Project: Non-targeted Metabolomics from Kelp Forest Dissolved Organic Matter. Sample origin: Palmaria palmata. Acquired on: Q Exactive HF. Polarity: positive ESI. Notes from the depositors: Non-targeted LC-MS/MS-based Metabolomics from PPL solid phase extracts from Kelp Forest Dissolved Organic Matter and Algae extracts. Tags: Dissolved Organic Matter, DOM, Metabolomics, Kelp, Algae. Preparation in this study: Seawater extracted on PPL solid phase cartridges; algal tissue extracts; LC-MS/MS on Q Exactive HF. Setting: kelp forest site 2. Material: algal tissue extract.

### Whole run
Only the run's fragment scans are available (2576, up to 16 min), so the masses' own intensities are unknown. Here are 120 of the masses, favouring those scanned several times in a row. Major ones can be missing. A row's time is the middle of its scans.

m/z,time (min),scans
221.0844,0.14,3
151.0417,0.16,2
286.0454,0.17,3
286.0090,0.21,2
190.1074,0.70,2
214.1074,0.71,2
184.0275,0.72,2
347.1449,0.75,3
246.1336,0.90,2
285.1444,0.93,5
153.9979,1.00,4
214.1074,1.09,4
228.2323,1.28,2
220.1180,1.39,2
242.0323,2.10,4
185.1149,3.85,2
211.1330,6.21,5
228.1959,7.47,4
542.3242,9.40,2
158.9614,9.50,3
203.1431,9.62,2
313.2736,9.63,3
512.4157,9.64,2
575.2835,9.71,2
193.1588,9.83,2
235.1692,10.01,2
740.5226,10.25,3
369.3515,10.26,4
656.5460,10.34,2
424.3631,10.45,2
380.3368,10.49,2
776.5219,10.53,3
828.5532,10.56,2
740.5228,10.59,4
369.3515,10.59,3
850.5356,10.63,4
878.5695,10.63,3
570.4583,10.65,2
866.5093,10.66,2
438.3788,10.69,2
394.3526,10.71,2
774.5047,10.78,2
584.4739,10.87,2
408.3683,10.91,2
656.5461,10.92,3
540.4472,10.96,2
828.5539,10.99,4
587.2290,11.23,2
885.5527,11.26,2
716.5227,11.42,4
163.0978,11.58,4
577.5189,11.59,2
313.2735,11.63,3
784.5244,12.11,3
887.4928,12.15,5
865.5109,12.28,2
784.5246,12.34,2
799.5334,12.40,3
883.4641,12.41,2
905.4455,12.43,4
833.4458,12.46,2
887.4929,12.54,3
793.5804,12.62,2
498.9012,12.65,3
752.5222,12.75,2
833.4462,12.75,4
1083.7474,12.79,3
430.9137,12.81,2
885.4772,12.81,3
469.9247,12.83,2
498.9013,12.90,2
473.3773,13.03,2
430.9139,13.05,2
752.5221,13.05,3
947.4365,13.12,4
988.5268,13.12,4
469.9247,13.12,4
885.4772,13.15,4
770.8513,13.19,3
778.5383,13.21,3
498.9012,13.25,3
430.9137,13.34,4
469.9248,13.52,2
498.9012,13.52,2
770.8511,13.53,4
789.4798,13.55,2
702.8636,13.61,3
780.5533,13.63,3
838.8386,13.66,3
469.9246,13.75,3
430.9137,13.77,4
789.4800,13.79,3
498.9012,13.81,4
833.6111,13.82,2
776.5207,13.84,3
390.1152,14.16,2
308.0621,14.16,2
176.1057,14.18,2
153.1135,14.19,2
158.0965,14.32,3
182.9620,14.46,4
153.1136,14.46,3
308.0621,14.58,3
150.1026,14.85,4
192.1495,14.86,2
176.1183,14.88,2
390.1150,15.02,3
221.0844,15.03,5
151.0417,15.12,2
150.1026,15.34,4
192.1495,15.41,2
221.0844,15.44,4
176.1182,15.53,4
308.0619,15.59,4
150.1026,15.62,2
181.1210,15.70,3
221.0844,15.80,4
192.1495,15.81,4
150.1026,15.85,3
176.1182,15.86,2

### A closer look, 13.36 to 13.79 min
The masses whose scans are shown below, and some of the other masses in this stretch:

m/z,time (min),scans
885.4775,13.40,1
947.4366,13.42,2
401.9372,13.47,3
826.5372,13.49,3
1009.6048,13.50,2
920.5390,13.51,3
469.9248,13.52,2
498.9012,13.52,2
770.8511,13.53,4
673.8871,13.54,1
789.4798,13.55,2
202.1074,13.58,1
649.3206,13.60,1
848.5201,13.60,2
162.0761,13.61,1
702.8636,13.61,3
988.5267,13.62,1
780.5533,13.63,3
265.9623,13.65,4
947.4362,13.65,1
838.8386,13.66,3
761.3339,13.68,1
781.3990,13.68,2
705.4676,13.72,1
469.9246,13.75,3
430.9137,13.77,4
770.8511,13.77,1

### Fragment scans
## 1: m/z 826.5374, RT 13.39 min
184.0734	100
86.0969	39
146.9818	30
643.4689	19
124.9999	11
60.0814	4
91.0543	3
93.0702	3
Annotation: Ion formula probably C46H78NNaO8P+. Estimated probability 0.84. Class: Glycerophospholipids.
Peaks:
  643.4689: C34H69NaO7P+ loss of C12H9NO
  146.9818: C2H5NaO4P+
  86.0969: C5H12N+

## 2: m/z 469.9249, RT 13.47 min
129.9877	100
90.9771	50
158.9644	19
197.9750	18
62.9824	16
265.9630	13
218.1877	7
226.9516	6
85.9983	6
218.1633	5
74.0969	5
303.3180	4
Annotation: Likely inorganic or metal-containing ion. Estimated probability 0.80.

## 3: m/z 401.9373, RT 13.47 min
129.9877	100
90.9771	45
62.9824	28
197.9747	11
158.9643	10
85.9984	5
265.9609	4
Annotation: Likely inorganic or metal-containing ion. Estimated probability 0.80.

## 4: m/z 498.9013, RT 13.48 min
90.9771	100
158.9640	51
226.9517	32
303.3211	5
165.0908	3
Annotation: Likely salt cluster ion. Estimated probability 0.96.

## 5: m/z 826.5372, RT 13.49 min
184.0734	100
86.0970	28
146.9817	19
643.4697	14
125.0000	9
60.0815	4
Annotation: Ion formula probably C46H78NNaO8P+. This ion alone may not settle the call. Estimated probability 0.83.
Peaks:
  146.9817: C2H5NaO4P+
  86.0970: C5H12N+
  60.0815: C3H10N+

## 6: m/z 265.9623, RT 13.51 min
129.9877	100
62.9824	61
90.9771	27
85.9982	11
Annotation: Likely inorganic or metal-containing ion. Estimated probability 0.80.

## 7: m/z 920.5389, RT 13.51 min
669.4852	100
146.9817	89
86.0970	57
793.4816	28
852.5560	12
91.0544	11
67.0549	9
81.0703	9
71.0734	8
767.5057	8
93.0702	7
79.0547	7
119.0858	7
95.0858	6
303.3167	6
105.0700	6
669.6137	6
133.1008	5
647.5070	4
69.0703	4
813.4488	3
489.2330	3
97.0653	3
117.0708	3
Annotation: By mass alone: 119.0858 C9H11+, 105.0700 C8H9+, 95.0858 C7H11+, 93.0702 C7H9+, 91.0544 C7H7+, 86.0970 C5H12N+, 81.0703 C6H9+, 79.0547 C6H7+, 67.0549 C5H7+. Often a marker: 86.0970 (leucine or isoleucine immonium); isomers are possible.

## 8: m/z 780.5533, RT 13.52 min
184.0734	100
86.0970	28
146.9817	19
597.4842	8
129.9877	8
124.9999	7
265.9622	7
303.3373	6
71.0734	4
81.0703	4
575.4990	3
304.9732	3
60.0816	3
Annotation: Likely the lipid PC 36:5 (C44H78NO8P, [M+H]+). Estimated probability 0.80.
Peaks:
  184.0734: C5H15NO4P+
  124.9999: C2H6O4P+
  86.0970: C5H12N+

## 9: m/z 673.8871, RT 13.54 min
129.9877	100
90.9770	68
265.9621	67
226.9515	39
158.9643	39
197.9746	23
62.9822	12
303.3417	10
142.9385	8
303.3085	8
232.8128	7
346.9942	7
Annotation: Likely inorganic or metal-containing ion. Estimated probability 0.80.

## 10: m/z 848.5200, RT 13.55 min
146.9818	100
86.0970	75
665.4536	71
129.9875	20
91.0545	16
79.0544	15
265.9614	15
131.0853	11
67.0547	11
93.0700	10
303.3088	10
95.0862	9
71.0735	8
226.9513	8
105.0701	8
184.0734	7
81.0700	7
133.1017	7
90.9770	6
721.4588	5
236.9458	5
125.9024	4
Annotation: C48H76NNaO8P+; most likely C48H76NO8P as [M+Na]+. No structure assigned. Estimated probability 0.92.
Peaks:
  721.4588: C42H67NaO6P+ loss of C6H9NO2
  665.4536: C36H67NaO7P+ loss of C12H9NO
  146.9818: C2H5NaO4P+
  133.1017: C10H13+
  131.0853: C10H11+
  105.0701: C8H9+
  95.0862: C7H11+
  93.0700: C7H9+
  91.0545: C7H7+
  86.0970: C5H12N+
  81.0700: C6H9+
  79.0544: C6H7+
  67.0547: C5H7+

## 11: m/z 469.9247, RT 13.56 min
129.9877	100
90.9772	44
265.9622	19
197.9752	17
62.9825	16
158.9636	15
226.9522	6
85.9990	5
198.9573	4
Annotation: Likely inorganic or metal-containing ion. Estimated probability 0.80.

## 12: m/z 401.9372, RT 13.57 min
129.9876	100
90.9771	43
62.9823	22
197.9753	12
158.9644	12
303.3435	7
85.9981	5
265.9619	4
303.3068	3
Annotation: Likely inorganic or metal-containing ion. Estimated probability 0.80.

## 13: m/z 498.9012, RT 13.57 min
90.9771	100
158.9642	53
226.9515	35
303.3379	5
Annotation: Likely salt cluster ion. Estimated probability 0.96.

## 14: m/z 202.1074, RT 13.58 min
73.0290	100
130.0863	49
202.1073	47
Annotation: Ion formula C9H16NO4+; adduct and structure open. Estimated probability 0.99.
Peaks:
  202.1073: precursor
  130.0863: C6H12NO2+ loss of C3H4O2
  73.0290: C3H5O2+ loss of C6H11NO2

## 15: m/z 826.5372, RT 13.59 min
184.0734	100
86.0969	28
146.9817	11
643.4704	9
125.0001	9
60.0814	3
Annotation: Ion formula probably C46H78NNaO8P+. This ion alone may not settle the call. Estimated probability 0.86.
Peaks:
  146.9817: C2H5NaO4P+
  86.0969: C5H12N+

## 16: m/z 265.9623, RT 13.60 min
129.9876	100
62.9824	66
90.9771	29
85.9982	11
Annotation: Likely inorganic or metal-containing ion. Estimated probability 0.80.

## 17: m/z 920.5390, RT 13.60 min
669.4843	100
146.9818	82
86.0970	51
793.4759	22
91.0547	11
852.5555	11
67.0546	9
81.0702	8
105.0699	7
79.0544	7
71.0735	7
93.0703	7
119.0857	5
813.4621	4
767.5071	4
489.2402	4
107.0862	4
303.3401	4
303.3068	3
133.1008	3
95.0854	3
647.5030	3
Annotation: By mass alone: 119.0857 C9H11+, 105.0699 C8H9+, 93.0703 C7H9+, 91.0547 C7H7+, 86.0970 C5H12N+, 81.0702 C6H9+, 79.0544 C6H7+, 67.0546 C5H7+. Often a marker: 86.0970 (leucine or isoleucine immonium); isomers are possible.

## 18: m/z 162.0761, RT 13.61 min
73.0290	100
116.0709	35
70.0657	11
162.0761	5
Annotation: Ion formula C6H12NO4+; adduct and structure open. Estimated probability 0.99.
Peaks:
  162.0761: precursor
  116.0709: C5H10NO2+ loss of CH2O2
  73.0290: C3H5O2+ loss of C3H7NO2
  70.0657: C4H8N+ loss of C2H4O4

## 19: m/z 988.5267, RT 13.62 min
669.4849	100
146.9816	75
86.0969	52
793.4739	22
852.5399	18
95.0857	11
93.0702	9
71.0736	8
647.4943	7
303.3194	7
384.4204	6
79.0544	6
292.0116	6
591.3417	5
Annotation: By mass alone: 95.0857 C7H11+, 93.0702 C7H9+, 86.0969 C5H12N+, 79.0544 C6H7+. Often a marker: 86.0969 (leucine or isoleucine immonium); isomers are possible.

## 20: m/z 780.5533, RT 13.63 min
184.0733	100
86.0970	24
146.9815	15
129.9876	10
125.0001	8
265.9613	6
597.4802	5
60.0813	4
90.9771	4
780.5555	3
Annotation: Likely the lipid PC 36:5 (C44H78NO8P, [M+H]+). Estimated probability 0.81.
Peaks:
  780.5555: precursor
  184.0733: C5H15NO4P+
  125.0001: C2H6O4P+
  86.0970: C5H12N+
  60.0813: C3H10N+

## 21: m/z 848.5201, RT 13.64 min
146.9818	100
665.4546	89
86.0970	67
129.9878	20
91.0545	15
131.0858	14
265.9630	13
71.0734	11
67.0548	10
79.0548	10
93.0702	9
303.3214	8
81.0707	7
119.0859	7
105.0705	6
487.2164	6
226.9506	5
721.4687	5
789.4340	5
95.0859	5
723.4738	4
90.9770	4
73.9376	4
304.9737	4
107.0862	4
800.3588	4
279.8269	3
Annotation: C48H76NNaO8P+; most likely C48H76NO8P as [M+Na]+. No structure assigned. Estimated probability 0.92.
Peaks:
  723.4738: C42H69NaO6P+ loss of C6H7NO2
  146.9818: C2H5NaO4P+
  131.0858: C10H11+
  119.0859: C9H11+
  105.0705: C8H9+
  95.0859: C7H11+
  93.0702: C7H9+
  91.0545: C7H7+
  86.0970: C5H12N+
  81.0707: C6H9+
  79.0548: C6H7+
  67.0548: C5H7+

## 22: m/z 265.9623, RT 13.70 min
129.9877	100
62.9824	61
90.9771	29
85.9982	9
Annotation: Likely inorganic or metal-containing ion. Estimated probability 0.80.

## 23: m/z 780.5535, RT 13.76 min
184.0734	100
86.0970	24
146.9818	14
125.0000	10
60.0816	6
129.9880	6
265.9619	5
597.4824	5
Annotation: Likely the lipid PC 36:5 (C44H78NO8P, [M+H]+). Estimated probability 0.81.
Peaks:
  184.0734: C5H15NO4P+
  125.0000: C2H6O4P+
  86.0970: C5H12N+
  60.0816: C3H10N+

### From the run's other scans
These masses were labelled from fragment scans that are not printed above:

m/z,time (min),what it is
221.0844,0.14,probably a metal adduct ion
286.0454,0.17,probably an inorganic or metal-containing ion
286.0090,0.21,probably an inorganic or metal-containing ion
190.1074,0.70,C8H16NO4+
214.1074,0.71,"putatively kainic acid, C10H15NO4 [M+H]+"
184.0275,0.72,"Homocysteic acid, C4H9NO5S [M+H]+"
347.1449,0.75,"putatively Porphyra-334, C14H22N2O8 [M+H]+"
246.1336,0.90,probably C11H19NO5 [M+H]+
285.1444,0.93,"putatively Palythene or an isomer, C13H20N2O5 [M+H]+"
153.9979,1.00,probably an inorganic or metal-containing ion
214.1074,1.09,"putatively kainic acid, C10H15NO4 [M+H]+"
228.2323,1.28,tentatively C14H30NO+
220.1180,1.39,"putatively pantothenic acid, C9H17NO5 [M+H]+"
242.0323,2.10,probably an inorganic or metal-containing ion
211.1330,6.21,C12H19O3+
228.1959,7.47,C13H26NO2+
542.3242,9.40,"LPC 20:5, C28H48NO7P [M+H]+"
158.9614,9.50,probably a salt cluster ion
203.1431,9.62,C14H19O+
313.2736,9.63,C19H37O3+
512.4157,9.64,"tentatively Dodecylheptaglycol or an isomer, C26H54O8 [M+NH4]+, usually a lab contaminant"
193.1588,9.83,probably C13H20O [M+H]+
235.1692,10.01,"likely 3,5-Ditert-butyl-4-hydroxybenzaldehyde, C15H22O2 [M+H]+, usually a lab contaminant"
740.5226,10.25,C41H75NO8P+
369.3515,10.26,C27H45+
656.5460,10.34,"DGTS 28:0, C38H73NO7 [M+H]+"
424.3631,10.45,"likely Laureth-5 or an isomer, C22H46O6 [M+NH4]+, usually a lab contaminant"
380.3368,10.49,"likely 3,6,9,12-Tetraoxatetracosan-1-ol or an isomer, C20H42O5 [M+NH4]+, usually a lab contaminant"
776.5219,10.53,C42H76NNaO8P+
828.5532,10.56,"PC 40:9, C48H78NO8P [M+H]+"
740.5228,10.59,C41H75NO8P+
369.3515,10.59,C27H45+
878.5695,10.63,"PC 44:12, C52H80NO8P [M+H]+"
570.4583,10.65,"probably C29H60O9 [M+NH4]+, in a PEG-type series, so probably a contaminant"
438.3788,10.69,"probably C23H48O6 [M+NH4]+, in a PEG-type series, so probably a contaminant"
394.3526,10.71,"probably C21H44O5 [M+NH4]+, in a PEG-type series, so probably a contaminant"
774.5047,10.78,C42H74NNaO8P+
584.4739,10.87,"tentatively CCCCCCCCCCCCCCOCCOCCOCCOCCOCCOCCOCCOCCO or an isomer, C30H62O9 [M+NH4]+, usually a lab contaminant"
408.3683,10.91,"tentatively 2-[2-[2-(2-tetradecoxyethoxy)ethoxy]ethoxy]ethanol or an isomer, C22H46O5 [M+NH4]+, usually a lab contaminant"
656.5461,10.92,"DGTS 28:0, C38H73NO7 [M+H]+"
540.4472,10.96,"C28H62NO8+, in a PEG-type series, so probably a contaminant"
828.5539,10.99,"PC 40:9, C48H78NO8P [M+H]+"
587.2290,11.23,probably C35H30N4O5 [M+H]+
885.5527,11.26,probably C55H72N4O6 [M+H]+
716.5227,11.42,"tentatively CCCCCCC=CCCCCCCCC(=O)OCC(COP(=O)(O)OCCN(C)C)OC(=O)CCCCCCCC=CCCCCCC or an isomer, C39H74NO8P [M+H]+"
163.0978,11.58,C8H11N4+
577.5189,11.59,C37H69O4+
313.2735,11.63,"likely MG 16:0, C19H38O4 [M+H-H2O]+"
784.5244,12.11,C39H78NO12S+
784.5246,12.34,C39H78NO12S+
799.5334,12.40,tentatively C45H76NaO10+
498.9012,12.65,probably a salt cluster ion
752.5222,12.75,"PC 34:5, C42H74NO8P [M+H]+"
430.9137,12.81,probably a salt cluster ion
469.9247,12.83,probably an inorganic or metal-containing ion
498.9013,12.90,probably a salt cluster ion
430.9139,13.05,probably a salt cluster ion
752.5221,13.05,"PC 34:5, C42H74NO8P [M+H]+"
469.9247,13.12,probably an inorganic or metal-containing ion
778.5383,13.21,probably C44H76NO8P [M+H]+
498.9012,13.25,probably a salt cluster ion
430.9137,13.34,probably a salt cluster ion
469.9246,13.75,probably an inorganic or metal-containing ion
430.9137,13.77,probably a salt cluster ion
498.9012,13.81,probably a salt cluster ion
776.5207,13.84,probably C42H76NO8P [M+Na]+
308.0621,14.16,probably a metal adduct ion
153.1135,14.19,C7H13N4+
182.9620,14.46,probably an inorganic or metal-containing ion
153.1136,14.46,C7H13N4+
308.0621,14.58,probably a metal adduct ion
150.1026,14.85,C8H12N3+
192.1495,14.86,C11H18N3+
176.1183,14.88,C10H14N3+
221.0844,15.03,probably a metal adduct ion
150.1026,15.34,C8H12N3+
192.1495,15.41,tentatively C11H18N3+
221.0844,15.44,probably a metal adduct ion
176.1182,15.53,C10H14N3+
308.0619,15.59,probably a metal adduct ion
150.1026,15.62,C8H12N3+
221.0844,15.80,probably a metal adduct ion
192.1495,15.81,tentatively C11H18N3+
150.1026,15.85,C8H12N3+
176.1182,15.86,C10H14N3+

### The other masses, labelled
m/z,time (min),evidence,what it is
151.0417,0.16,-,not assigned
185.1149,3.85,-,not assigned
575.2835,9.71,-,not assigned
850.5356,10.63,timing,probably [M+Na]+ of the molecule that gives 828.5532 (PC 40:9)
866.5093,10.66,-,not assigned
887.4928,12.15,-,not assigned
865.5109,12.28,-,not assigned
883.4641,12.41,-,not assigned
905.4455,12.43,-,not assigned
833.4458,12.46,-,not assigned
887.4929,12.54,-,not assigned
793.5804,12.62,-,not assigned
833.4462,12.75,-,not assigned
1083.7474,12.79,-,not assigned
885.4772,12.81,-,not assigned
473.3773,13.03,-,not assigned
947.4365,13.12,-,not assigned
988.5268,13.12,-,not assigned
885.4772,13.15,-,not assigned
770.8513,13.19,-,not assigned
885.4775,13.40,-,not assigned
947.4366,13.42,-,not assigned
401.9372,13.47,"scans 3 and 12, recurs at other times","probably an inorganic or metal-containing ion (perhaps background, or a peak's tail)"
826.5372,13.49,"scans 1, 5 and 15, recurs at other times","tentatively C46H78NNaO8P+ (perhaps background, or a peak's tail)"
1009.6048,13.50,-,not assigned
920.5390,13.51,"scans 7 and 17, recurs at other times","not assigned (perhaps background, or a peak's tail)"
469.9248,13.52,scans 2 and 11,probably an inorganic or metal-containing ion
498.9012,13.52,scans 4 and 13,probably a salt cluster ion
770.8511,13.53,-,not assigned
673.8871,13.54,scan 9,probably an inorganic or metal-containing ion
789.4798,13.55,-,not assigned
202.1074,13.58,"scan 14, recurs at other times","C9H16NO4+ (perhaps background, or a peak's tail)"
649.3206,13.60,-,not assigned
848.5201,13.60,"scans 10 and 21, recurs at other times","probably C48H76NO8P [M+Na]+ (perhaps background, or a peak's tail)"
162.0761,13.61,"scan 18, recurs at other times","C6H12NO4+ (perhaps background, or a peak's tail)"
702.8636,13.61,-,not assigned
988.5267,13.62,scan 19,not assigned
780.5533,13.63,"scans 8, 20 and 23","likely PC 36:5, C44H78NO8P [M+H]+"
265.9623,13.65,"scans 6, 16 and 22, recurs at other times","probably an inorganic or metal-containing ion (perhaps background, or a peak's tail)"
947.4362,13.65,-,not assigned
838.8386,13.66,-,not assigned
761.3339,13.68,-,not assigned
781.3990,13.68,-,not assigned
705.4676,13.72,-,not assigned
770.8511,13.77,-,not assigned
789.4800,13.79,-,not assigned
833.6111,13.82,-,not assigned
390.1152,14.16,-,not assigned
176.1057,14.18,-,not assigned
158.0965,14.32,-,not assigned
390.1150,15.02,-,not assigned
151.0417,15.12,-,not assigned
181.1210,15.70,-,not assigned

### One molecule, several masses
- At 10.56 min, 2 masses probably come from one molecule, PC 40:9 (C48H78NO8P): 828.5532 [M+H]+ and 850.5356 [M+Na]+.